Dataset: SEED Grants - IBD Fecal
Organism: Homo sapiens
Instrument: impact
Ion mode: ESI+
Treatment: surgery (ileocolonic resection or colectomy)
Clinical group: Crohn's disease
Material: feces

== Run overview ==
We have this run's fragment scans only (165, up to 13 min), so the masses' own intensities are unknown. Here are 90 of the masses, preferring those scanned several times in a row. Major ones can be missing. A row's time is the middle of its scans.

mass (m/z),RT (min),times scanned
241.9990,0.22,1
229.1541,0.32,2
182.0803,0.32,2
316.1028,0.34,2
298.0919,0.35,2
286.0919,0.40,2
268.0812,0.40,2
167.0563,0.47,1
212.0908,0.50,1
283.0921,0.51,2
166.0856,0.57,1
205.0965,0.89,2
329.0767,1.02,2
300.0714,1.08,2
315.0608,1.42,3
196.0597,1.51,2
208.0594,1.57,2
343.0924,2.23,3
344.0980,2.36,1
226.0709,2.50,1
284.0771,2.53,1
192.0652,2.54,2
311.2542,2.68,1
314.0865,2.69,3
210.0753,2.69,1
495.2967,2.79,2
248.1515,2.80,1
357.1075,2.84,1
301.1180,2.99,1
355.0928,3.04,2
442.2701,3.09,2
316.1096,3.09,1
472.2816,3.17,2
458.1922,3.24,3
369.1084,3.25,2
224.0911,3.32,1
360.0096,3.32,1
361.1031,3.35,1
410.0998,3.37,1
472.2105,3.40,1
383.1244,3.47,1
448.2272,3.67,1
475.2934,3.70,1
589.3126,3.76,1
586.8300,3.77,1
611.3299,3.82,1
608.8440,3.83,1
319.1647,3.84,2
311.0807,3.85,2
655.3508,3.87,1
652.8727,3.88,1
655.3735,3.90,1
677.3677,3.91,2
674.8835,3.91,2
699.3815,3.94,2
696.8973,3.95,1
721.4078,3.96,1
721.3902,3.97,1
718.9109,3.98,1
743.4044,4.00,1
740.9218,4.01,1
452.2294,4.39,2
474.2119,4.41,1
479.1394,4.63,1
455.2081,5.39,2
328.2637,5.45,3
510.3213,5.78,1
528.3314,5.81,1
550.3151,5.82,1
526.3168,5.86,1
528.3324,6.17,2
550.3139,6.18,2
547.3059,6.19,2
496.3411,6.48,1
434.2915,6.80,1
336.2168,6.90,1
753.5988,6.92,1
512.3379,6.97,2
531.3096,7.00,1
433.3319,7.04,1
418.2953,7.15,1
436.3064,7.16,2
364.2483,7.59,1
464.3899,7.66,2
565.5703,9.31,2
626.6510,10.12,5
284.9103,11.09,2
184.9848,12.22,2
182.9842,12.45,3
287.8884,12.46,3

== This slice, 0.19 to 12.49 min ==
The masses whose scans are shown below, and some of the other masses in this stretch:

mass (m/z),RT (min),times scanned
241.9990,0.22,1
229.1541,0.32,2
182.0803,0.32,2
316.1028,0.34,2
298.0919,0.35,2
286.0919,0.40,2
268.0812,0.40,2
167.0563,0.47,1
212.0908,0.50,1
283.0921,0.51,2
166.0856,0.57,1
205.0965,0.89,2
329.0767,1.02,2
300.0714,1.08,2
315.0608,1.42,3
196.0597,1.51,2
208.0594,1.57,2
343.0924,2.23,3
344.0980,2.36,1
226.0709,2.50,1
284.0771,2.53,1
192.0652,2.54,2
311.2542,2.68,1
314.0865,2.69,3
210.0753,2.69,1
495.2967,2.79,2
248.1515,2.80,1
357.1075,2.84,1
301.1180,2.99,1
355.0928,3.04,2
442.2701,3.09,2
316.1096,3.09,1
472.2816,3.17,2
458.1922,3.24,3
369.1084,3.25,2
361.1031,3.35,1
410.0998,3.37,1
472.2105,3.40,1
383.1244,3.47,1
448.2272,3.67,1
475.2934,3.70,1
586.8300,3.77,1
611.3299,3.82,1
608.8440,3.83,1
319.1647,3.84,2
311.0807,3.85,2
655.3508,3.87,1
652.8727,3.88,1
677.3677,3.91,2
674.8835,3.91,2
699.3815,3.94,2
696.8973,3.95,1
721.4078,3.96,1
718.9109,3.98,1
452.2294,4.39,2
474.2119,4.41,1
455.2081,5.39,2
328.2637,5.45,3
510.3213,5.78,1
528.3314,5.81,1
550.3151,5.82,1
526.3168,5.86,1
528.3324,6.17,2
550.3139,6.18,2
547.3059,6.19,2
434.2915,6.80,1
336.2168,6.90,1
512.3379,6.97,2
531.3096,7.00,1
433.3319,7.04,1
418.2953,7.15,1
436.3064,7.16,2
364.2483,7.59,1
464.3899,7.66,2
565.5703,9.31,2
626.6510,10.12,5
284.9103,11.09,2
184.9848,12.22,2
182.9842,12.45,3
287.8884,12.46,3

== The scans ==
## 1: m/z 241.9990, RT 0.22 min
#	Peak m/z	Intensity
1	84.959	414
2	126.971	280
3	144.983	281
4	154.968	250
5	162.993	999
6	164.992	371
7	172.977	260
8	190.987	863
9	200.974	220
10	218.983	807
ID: Likely inorganic or metal-containing ion. Estimated probability 0.80.

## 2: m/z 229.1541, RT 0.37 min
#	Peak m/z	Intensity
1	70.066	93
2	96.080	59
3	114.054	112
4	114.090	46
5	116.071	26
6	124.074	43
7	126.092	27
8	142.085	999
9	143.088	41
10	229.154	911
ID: [M]+ of C11H21N2O3; best candidate, uncertain: Tmap, CC(C(=O)N1CCCC1C(=O)[O-])[N+](C)(C)C. Estimated probability 0.69.
Possible structures (probability): Tmap, CC(C(=O)N1CCCC1C(=O)[O-])[N+](C)(C)C as [M]+: 0.69; C[N+](C)(C)CCC(=O)N1CCCC1C(=O)O as [M]+ (in silico): 0.03; other: 0.28
Fragment ions: 229.154 = C11H21N2O3+ (precursor); 142.085 = C7H12NO2+ (C4H9NO lost); 124.074 = C7H10NO+; 114.090 = C6H12NO+; 114.054 = C5H8NO2+; 96.080 = C6H10N+; 70.066 = C4H8N+

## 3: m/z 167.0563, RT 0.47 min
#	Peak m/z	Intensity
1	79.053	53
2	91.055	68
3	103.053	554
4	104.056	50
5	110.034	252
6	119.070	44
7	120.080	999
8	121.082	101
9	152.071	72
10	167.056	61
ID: The ion is C6H7N4O2+. Some main peaks are unassigned, so the spectrum may be mixed.

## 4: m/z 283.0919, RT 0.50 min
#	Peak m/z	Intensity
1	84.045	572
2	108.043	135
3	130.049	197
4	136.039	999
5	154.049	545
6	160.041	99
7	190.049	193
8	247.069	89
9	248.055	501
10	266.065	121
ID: [M+H]+ of C12H14N2O6; best candidate, uncertain: NC(CCC(=O)Nc1ccc(O)c(C(=O)O)c1)C(=O)O. Estimated probability 0.55.
Possible structures for C12H14N2O6 [M+H]+ (probability): NC(CCC(=O)Nc1ccc(O)c(C(=O)O)c1)C(=O)O: 0.55; Nc1ccc(O)c(C(=O)O)c1C(=O)CCC(N)C(=O)O: 0.04; other: 0.41
Fragment ions: 266.065 = C12H12NO6+ (NH3 lost); 248.055 = C12H10NO5+ (H2O + NH3 lost); 247.069 = C12H11N2O4+ (2 H2O lost); 190.049 = C10H8NO3+ (C2H7NO3 lost); 154.049 = C7H8NO3+; 136.039 = C7H6NO2+; 130.049 = C5H8NO3+; 108.043 = C6H6NO+; 84.045 = C4H6NO+

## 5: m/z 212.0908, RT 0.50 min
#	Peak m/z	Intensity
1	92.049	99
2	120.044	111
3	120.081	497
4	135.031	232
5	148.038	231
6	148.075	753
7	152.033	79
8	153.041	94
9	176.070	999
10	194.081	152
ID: Likely formula C10H13NO4 ([M+H]+, ion C10H14NO4+). Estimated probability 1.00.
Possible structures for C10H13NO4 [M+H]+ (probability): CC(O)CNc1cc(C(=O)O)ccc1O: 0.17; CC(O)CNc1c(O)cccc1C(=O)O: 0.10; CC(O)CNc1ccc(O)c(C(=O)O)c1 (in silico): 0.07; other: 0.66
Fragment ions: 194.081 = C10H12NO3+ (H2O lost); 176.070 = C10H10NO2+ (2 H2O lost); 152.033 = C7H6NO3+ (C3H8O lost); 148.075 = C9H10NO+ (CH2O2 + H2O lost); 148.038 = C8H6NO2+; 120.081 = C8H10N+ (C2H4O4 lost); 120.044 = C7H6NO+ (C3H8O3 lost); 92.049 = C6H6N+

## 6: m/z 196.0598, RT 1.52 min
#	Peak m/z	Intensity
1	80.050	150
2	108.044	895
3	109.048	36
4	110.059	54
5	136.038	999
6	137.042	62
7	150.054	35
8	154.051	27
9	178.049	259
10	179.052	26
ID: Likely N-Acetyl Mesalazine, CC(=O)Nc1ccc(O)c(C(=O)O)c1 (C9H9NO4, [M+H]+). Estimated probability 0.86.
Possible structures for C9H9NO4 [M+H]+ (probability): N-Acetyl Mesalazine, CC(=O)Nc1ccc(O)c(C(=O)O)c1: 0.86; other: 0.14
Fragment ions: 178.049 = C9H8NO3+ (H2O lost); 136.038 = C7H6NO2+ (C2H4O2 lost); 110.059 = C6H8NO+ (C3H2O3 lost); 108.044 = C6H6NO+ (C3H4O3 lost); 80.050 = C5H6N+

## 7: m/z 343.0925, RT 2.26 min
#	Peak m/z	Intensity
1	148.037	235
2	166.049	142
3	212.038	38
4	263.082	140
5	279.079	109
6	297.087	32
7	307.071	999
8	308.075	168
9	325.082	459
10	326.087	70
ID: Likely formula C17H14N2O6 ([M+H]+, ion C17H15N2O6+). Estimated probability 0.84.
Fragment ions: 325.082 = C17H13N2O5+ (H2O lost); 307.071 = C17H11N2O4+ (2 H2O lost); 263.082 = C16H11N2O2+ (CH4O4 lost); 166.049 = C8H8NO3+; 148.037 = C8H6NO2+

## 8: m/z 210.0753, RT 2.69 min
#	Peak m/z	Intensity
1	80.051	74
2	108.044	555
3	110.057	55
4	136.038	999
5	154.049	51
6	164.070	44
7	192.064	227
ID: Likely 2-hydroxy-5-(propanoylamino)benzoic acid, CCC(=O)Nc1ccc(O)c(C(=O)O)c1 (C10H11NO4, [M+H]+). Estimated probability 0.79. Likely class: Benzene and substituted derivatives.
Possible structures for C10H11NO4 [M+H]+ (probability): 2-hydroxy-5-(propanoylamino)benzoic acid, CCC(=O)Nc1ccc(O)c(C(=O)O)c1: 0.79; other: 0.21
Fragment ions: 192.064 = C10H10NO3+ (H2O lost); 164.070 = C9H10NO2+ (CH2O2 lost); 154.049 = C7H8NO3+ (*Nc1ccc(O)c(C(=O)O)c1); 136.038 = C7H6NO2+ (C3H6O2 lost); 108.044 = C6H6NO+

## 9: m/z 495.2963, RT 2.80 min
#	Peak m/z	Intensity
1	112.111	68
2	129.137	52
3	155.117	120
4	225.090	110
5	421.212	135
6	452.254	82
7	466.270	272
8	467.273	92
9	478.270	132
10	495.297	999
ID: Likely formula C28H38N4O4 ([M+H]+, ion C28H39N4O4+). Estimated probability 0.77. Likely class: Macrolactams.
Possible structures for C28H38N4O4 [M+H]+ (probability): O=C1CC2NCCCNCCCCN(CCCN1)C(=O)CCc1ccc(O)c(c1)Oc1ccc2cc1 (in silico): 0.17; other: 0.83
Fragment ions: 495.297 = C28H39N4O4+ (precursor); 478.270 = C28H36N3O4+ (NH3 lost); 466.270 = C27H36N3O4+ (CH3N lost); 452.254 = C26H34N3O4+ (C2H5N lost); 421.212 = C25H29N2O4+ (C3H10N2 lost); 225.090 = C15H13O2+; 155.117 = C8H15N2O+; 129.137 = C7H17N2+; 112.111 = C7H14N+

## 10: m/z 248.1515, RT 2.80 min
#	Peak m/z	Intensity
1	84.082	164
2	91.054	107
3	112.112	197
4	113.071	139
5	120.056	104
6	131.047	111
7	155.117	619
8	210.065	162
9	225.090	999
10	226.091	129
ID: By mass alone: 113.071 C5H9N2O+, 112.112 C7H14N+, 84.082 C5H10N+.

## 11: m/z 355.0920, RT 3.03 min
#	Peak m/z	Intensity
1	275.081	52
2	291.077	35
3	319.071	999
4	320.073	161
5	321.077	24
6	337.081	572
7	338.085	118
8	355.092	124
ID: Likely formula C18H14N2O6 ([M+H]+, ion C18H15N2O6+). Estimated probability 0.82.
Possible structures for C18H14N2O6 [M+H]+ (probability): pyrazolofluostatin B, CC1(O)c2[nH]nc3c(O)c4c(c(c23)C(O)C1O)C(=O)c1cccc(O)c1-4: 0.18; other: 0.82
Fragment ions: 355.092 = C18H15N2O6+ (precursor); 337.081 = C18H13N2O5+ (H2O lost); 319.071 = C18H11N2O4+ (2 H2O lost); 275.081 = C17H11N2O2+ (CH4O4 lost)

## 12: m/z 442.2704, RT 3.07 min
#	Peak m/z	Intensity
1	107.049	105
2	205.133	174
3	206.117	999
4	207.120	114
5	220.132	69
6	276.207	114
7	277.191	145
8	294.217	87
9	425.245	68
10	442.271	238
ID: Likely formula C25H35N3O4 ([M+H]+, ion C25H36N3O4+). Estimated probability 0.88.
Possible structures for C25H35N3O4 [M+H]+ (probability): NCCCCN(CCCNC(=O)CCc1ccc(O)cc1)C(=O)CCc1ccc(O)cc1 (in silico): 0.11; O=C(CCc1ccc(O)cc1)NCCCCNCCCNC(=O)CCc1ccc(O)cc1 (in silico): 0.05; other: 0.84
Fragment ions: 442.271 = C25H36N3O4+ (precursor); 294.217 = C16H28N3O2+; 277.191 = C16H25N2O2+; 276.207 = C16H26N3O+; 220.132 = C13H18NO2+; 206.117 = C12H16NO2+; 205.133 = C12H17N2O+; 107.049 = C7H7O+

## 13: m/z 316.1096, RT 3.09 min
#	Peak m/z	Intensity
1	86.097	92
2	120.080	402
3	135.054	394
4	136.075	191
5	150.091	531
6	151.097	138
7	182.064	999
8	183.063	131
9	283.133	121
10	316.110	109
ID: Likely 5-O-Desmethyl Omeprazole Sulfide, COc1c(C)cnc(CSc2nc3ccc(O)cc3[nH]2)c1C (C16H17N3O2S, [M+H]+). Estimated probability 0.77. Likely class: Benzimidazoles.
Possible structures for C16H17N3O2S [M+H]+ (probability): 5-O-Desmethyl Omeprazole Sulfide, COc1c(C)cnc(CSc2nc3ccc(O)cc3[nH]2)c1C: 0.77; other: 0.23
Fragment ions: 316.110 = C16H18N3O2S+ (precursor); 182.064 = C9H12NOS+ (*SCc1ncc(C)c(OC)c1C); 150.091 = C9H12NO+ (*Cc1ncc(C)c(OC)c1C); 136.075 = C8H10NO+ (*c1ncc(C)c(OC)c1C); 135.054 = C7H7N2O+ (*c1nc2ccc(O)cc2[nH]1); 120.080 = C8H10N+; 86.097 = C5H12N+

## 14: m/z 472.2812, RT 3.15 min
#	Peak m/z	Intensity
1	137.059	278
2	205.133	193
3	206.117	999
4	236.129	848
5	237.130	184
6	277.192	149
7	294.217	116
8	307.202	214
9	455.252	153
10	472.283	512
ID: Neutral losses: NH3 to 455.252. Tentative formulas, best first: C26H38N3O5+ 0.64; C23H42N3O5S+ 0.10. If C26H38N3O5+: peaks explained: 455.252 C26H35N2O5+, 294.217 C16H28N3O2+, 277.192 C21H25+, 236.129 C13H18NO3+, 206.117 C12H16NO2+, 205.133 C12H17N2O+, 137.059 C8H9O2+.

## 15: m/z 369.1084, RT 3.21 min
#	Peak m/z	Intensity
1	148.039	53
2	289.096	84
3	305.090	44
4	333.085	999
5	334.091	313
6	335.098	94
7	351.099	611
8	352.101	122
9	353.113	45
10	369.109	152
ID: Likely formula C19H16N2O6 ([M+H]+, ion C19H17N2O6+). Estimated probability 0.84.
Fragment ions: 369.109 = C19H17N2O6+ (precursor); 351.099 = C19H15N2O5+ (H2O lost); 333.085 = C19H13N2O4+ (2 H2O lost); 305.090 = C18H13N2O3+ (CH2O2 + H2O lost); 289.096 = C18H13N2O2+ (CH4O4 lost); 148.039 = C8H6NO2+

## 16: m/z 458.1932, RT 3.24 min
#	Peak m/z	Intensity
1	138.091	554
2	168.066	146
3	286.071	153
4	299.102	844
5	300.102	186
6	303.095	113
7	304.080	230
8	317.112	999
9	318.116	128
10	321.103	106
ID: Tentative composition C23H28N3O7+. Estimated probability 0.82.
Fragment ions: 317.112 = C16H17N2O5+; 304.080 = C15H14NO6+; 303.095 = C15H15N2O5+; 300.102 = C20H14NO2+; 299.102 = C16H15N2O4+; 286.071 = C15H12NO5+; 138.091 = C8H12NO+

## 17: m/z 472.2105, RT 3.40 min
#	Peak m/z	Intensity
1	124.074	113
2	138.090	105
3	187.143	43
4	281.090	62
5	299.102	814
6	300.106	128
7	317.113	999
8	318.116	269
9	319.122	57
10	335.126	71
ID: Tentative composition C24H30N3O7+. Estimated probability 0.51.
Fragment ions: 335.126 = C21H19O4+; 299.102 = C16H15N2O4+; 281.090 = C16H13N2O3+; 187.143 = C9H19N2O2+; 138.090 = C8H12NO+; 124.074 = C7H10NO+

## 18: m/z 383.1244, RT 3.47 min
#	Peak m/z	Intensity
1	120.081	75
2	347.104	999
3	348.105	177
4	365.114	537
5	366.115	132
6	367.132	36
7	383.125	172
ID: Neutral losses: H2O to 365.114. By mass alone: 120.081 C8H10N+.

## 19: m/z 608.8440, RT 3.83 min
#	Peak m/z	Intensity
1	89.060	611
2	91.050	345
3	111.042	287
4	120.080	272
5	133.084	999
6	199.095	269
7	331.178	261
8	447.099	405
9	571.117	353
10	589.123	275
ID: By mass alone: 120.080 C8H10N+, 89.060 C4H9O2+.

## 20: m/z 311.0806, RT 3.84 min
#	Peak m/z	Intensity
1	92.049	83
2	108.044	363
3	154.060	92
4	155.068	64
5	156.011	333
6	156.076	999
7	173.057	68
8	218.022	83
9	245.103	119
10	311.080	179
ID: Likely Sulfadimethoxine, COc1cc(NS(=O)(=O)c2ccc(N)cc2)nc(OC)n1 (C12H14N4O4S, [M+H]+). Estimated probability 0.79.
Possible structures for C12H14N4O4S [M+H]+ (probability): Sulfadimethoxine, COc1cc(NS(=O)(=O)c2ccc(N)cc2)nc(OC)n1: 0.79; sulphamoprine, COc1cc(OC)nc(NS(=O)(=O)c2ccc(N)cc2)n1: 0.09; Sulfadoxine, COc1ncnc(NS(=O)(=O)c2ccc(N)cc2)c1OC: 0.05; other: 0.07
Fragment ions: 311.080 = C12H15N4O4S+ (precursor); 245.103 = C12H13N4O2+ (H2O2S lost); 218.022 = C6H8N3O4S+ (*S(=O)(=O)Nc1cc(OC)nc(OC)n1); 156.076 = C6H10N3O2+ (*Nc1cc(OC)nc(OC)n1); 156.011 = C6H6NO2S+ (*S(=O)(=O)c1ccc(N)cc1); 154.060 = C6H8N3O2+ (*Nc1cc(OC)nc(OC)n1); 108.044 = C6H6NO+; 92.049 = C6H6N+ (*c1ccc(N)cc1)

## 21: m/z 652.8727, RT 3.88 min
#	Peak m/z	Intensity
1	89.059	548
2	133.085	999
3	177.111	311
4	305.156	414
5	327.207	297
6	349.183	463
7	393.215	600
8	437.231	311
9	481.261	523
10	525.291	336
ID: By mass alone: 89.059 C4H9O2+.

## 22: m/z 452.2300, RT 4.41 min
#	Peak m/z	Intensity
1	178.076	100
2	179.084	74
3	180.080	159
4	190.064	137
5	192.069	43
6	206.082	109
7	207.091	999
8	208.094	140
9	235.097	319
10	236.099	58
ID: Level 2: Valeryl-4-hydroxyvalsartan | C24H29N5O4 | [M+H]+ | CC(O)CCC(=O)N(Cc1ccc(-c2ccccc2-c2nn[nH]n2)cc1)C(C(=O)O)C(C)C.
Fragment ions: 207.091 = C14H11N2+; 190.064 = C14H8N+; 180.080 = C13H10N+; 179.084 = C14H11+

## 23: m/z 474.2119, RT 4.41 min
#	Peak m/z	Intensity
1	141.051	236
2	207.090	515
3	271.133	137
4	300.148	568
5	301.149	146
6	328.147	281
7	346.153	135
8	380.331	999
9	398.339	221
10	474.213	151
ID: Appears at about the same time as scan 22, and together they fit one molecule, C24H29N5O4, as [M+H]+ there and [M+Na]+ here. That would make the ion C24H29N5NaO4+.
Fragment ions: 474.213 = C24H29N5NaO4+ (precursor); 271.133 = C17H19O3+; 207.090 = C14H11N2+; 141.051 = C5H10NaO3+

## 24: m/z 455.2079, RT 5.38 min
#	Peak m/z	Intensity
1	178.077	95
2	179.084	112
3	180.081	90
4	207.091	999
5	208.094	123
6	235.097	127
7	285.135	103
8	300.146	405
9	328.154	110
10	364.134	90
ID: Tentative formulas, best first: C27H27N4O3+ 0.09.

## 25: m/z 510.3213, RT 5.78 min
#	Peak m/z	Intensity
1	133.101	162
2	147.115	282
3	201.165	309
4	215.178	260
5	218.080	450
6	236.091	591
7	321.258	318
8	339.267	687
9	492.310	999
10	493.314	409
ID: Tentative composition C31H44NO5+. Estimated probability 0.70.
Fragment ions: 492.310 = C31H42NO4+ (H2O lost); 339.267 = C24H35O+; 321.258 = C24H33+; 236.091 = C12H14NO4+; 218.080 = C12H12NO3+; 215.178 = C16H23+; 147.115 = C11H15+; 133.101 = C10H13+

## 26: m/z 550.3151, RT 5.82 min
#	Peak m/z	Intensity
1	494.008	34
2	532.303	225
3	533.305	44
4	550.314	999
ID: Likely formula C31H45NO6 ([M+Na]+, ion C31H45NNaO6+). Estimated probability 0.91. Likely class: Steroids and steroid derivatives. A better scan would help confirm this.
Possible structures for C31H45NO6 [M+Na]+ (probability): CC(CCC(=O)Nc1ccc(O)c(C(=O)O)c1)C1CCC2C3CCC4CC(O)CCC4(C)C3CC(O)C12C (in silico): 0.13; CC(CCC(=O)Nc1ccc(O)c(C(=O)O)c1)C1CCC2C3C(O)CC4CC(O)CCC4(C)C3CCC12C: 0.04; other: 0.83
Fragment ions: 550.314 = C31H45NNaO6+ (precursor); 532.303 = C31H43NNaO5+ (H2O lost)

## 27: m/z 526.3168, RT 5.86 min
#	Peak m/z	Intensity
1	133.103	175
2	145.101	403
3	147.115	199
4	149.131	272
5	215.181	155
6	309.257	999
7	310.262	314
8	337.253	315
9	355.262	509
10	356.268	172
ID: By mass alone: 145.101 C11H13+. Tentative formulas, best first: C26H49NNaO6S+ 0.10; C28H48NO6S+ 0.08. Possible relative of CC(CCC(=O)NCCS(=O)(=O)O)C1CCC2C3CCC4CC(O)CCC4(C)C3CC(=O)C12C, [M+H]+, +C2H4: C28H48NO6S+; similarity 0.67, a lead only.

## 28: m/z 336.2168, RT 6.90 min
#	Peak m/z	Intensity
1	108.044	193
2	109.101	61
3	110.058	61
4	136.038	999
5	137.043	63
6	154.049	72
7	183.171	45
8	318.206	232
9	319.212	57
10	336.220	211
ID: [M+H]+ of C19H29NO4; a weak lead is 5-(dodecanoylamino)-2-hydroxybenzoic acid, CCCCCCCCCCCC(=O)Nc1ccc(O)c(C(=O)O)c1 or something close to it. Estimated probability 0.64.
Fragment ions: 318.206 = C19H28NO3+ (H2O lost); 154.049 = C7H8NO3+; 136.038 = C7H6NO2+; 110.058 = C6H8NO+; 109.101 = C8H13+; 108.044 = C6H6NO+

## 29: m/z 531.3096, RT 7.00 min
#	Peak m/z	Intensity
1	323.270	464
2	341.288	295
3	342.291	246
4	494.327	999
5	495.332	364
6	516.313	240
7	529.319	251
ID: Tentative composition C26H47N2O7S+. A better scan would help confirm this. Some main peaks are unassigned, so the spectrum may be mixed.

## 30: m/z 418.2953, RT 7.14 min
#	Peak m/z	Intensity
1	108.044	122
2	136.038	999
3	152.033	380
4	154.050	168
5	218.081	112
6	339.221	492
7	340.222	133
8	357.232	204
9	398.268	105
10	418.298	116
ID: Probably FA 18:1 amide of 5-aminosalicylic acid, C25H39NO4, as [M+H]+. Estimated probability 0.73.
Fragment ions: 218.081 = C12H12NO3+; 154.050 = C7H8NO3+; 152.033 = C7H6NO3+; 136.038 = C7H6NO2+; 108.044 = C6H6NO+

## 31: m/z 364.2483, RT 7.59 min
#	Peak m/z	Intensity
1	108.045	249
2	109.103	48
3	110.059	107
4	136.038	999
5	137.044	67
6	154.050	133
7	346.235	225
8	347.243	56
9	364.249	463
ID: [M+H]+ of C21H33NO4; probably 2-hydroxy-5-(tetradecanoylamino)benzoic acid, CCCCCCCCCCCCCC(=O)Nc1ccc(O)c(C(=O)O)c1 or a near isomer. Estimated probability 0.77. Likely class: Benzene and substituted derivatives.
Fragment ions: 364.249 = C21H34NO4+ (precursor); 346.235 = C21H32NO3+ (H2O lost); 154.050 = C7H8NO3+; 136.038 = C7H6NO2+; 110.059 = C6H8NO+; 108.045 = C6H6NO+

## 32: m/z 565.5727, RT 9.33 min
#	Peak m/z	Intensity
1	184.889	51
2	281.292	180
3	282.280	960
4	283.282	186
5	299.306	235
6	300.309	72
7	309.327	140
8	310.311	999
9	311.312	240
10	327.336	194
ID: [M+H]+ of C36H72N2O2; probably N-[2-(hexadecanoylamino)ethyl]octadecanamide, CCCCCCCCCCCCCCCCCC(=O)NCCNC(=O)CCCCCCCCCCCCCCC or a near isomer. Estimated probability 0.73.
Fragment ions: 327.336 = C20H43N2O+; 310.311 = C20H40NO+; 309.327 = C20H41N2+; 299.306 = C18H39N2O+; 282.280 = C18H36NO+; 281.292 = C18H37N2+

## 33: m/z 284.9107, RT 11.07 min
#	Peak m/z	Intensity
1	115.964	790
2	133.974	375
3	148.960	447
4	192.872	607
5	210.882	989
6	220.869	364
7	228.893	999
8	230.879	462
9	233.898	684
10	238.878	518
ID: Likely inorganic or metal-containing ion. Estimated probability 0.80.

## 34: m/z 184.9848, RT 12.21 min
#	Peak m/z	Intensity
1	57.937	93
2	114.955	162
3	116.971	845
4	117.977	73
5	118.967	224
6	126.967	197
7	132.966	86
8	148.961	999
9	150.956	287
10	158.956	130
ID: Likely inorganic or metal-containing ion. Estimated probability 0.80.

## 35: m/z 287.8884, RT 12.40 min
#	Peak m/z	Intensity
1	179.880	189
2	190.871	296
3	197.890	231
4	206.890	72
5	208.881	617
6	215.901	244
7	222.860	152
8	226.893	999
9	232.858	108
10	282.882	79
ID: Likely inorganic or metal-containing ion. Estimated probability 0.80.

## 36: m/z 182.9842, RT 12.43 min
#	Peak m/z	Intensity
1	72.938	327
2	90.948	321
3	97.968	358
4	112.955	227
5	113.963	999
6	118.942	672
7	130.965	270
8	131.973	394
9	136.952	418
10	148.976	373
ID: Likely inorganic or metal-containing ion. Estimated probability 0.80.

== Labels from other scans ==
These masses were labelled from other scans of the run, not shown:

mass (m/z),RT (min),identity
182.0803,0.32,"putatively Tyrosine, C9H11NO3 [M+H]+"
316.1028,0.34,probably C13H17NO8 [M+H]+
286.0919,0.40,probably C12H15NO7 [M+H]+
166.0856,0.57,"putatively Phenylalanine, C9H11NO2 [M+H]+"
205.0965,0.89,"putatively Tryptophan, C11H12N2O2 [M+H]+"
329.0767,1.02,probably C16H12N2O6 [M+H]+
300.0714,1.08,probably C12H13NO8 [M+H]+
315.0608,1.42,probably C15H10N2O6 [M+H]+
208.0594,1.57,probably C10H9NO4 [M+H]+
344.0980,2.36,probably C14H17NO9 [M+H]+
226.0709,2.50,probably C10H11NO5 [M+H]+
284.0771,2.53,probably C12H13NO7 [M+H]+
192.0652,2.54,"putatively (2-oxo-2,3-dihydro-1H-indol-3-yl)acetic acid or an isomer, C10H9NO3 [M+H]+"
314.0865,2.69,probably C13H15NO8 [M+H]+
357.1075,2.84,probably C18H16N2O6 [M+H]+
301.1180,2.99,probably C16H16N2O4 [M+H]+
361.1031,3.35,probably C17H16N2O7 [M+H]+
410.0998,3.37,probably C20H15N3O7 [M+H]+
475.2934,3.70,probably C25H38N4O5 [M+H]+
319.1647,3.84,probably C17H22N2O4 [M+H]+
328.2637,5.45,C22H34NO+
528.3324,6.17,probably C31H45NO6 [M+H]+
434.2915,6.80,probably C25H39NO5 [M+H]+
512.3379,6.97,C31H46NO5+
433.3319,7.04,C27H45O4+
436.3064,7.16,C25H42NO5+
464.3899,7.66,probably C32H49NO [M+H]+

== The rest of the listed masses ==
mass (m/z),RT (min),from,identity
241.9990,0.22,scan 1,probably an inorganic or metal-containing ion
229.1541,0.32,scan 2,"tentatively Tmap, C11H21N2O3 [M]+"
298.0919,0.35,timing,probably [M+H-H2O]+ of the molecule that gives 316.1028 (C13H17NO8)
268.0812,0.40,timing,probably [M+H-H2O]+ of the molecule that gives 286.0919 (C12H15NO7)
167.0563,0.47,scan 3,probably C6H7N4O2+ (the spectrum may be mixed)
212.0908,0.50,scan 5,probably C10H13NO4 [M+H]+
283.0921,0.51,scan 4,"tentatively NC(CCC(=O)Nc1ccc(O)c(C(=O)O)c1)C(=O)O, C12H14N2O6 [M+H]+"
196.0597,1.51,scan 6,"likely N-Acetyl Mesalazine, C9H9NO4 [M+H]+"
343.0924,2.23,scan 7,probably C17H14N2O6 [M+H]+
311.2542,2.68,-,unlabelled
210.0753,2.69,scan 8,"likely 2-hydroxy-5-(propanoylamino)benzoic acid, C10H11NO4 [M+H]+"
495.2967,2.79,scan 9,probably C28H38N4O4 [M+H]+
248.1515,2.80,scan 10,unlabelled
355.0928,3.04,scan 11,probably C18H14N2O6 [M+H]+
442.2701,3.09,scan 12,probably C25H35N3O4 [M+H]+
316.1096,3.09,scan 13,"likely 5-O-Desmethyl Omeprazole Sulfide, C16H17N3O2S [M+H]+"
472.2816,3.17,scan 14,unlabelled
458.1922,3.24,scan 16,tentatively C23H28N3O7+
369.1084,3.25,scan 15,probably C19H16N2O6 [M+H]+
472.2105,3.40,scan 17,tentatively C24H30N3O7+
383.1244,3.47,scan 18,unlabelled
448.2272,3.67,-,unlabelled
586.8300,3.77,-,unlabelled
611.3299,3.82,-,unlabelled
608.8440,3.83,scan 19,unlabelled
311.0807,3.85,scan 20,"likely Sulfadimethoxine, C12H14N4O4S [M+H]+, often an added standard"
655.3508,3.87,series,"probably an ethoxylated polymer, in a series with steps of C2H4O"
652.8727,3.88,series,"probably an ethoxylated polymer, in a series with steps of C2H4O"
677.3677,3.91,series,"probably an ethoxylated polymer, in a series with steps of C2H4O"
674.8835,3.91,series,"probably an ethoxylated polymer, in a series with steps of C2H4O"
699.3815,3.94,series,"probably an ethoxylated polymer, in a series with steps of C2H4O"
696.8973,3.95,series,"probably an ethoxylated polymer, in a series with steps of C2H4O"
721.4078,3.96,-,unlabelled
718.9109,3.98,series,"probably an ethoxylated polymer, in a series with steps of C2H4O"
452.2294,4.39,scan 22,"putatively Valeryl-4-hydroxyvalsartan, C24H29N5O4 [M+H]+"
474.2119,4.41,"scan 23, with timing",probably [M+Na]+ of the molecule that gives 452.2294 (putatively Valeryl-4-hydroxyvalsartan)
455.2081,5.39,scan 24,unlabelled
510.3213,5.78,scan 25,tentatively C31H44NO5+
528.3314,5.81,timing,probably [M+H]+ of the molecule that gives 550.3151 (C31H45NO6)
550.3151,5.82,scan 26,probably C31H45NO6 [M+Na]+
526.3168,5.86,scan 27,unlabelled
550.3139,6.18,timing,probably [M+Na]+ of the molecule that gives 528.3324 (C31H45NO6)
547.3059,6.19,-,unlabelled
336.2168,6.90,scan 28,"tentatively 5-(dodecanoylamino)-2-hydroxybenzoic acid or an isomer, C19H29NO4 [M+H]+"
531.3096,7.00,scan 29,tentatively C26H47N2O7S+ (the spectrum may be mixed)
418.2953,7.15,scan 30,"likely FA 18:1 amide of 5-aminosalicylic acid, C25H39NO4 [M+H]+"
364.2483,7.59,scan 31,"likely 2-hydroxy-5-(tetradecanoylamino)benzoic acid or an isomer, C21H33NO4 [M+H]+"
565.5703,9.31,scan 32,"likely N-[2-(hexadecanoylamino)ethyl]octadecanamide or an isomer, C36H72N2O2 [M+H]+, usually a lab contaminant"
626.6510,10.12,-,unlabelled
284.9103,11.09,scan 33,probably an inorganic or metal-containing ion
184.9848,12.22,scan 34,probably an inorganic or metal-containing ion
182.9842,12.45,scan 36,probably an inorganic or metal-containing ion
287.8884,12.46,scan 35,probably an inorganic or metal-containing ion

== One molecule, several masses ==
- At 0.34 min, 2 masses probably come from one molecule, C13H17NO8: 316.1028 [M+H]+ and 298.0919 [M+H-H2O]+.
- At 0.40 min, 2 masses probably come from one molecule, C12H15NO7: 286.0919 [M+H]+ and 268.0812 [M+H-H2O]+.
- At 4.39 min, 2 masses probably come from one molecule, putatively Valeryl-4-hydroxyvalsartan (C24H29N5O4): 452.2294 [M+H]+ and 474.2119 [M+Na]+.
- At 5.82 min, 2 masses probably come from one molecule, C31H45NO6: 550.3151 [M+Na]+ and 528.3314 [M+H]+.
- At 6.17 min, 2 masses probably come from one molecule, C31H45NO6: 528.3324 [M+H]+ and 550.3139 [M+Na]+.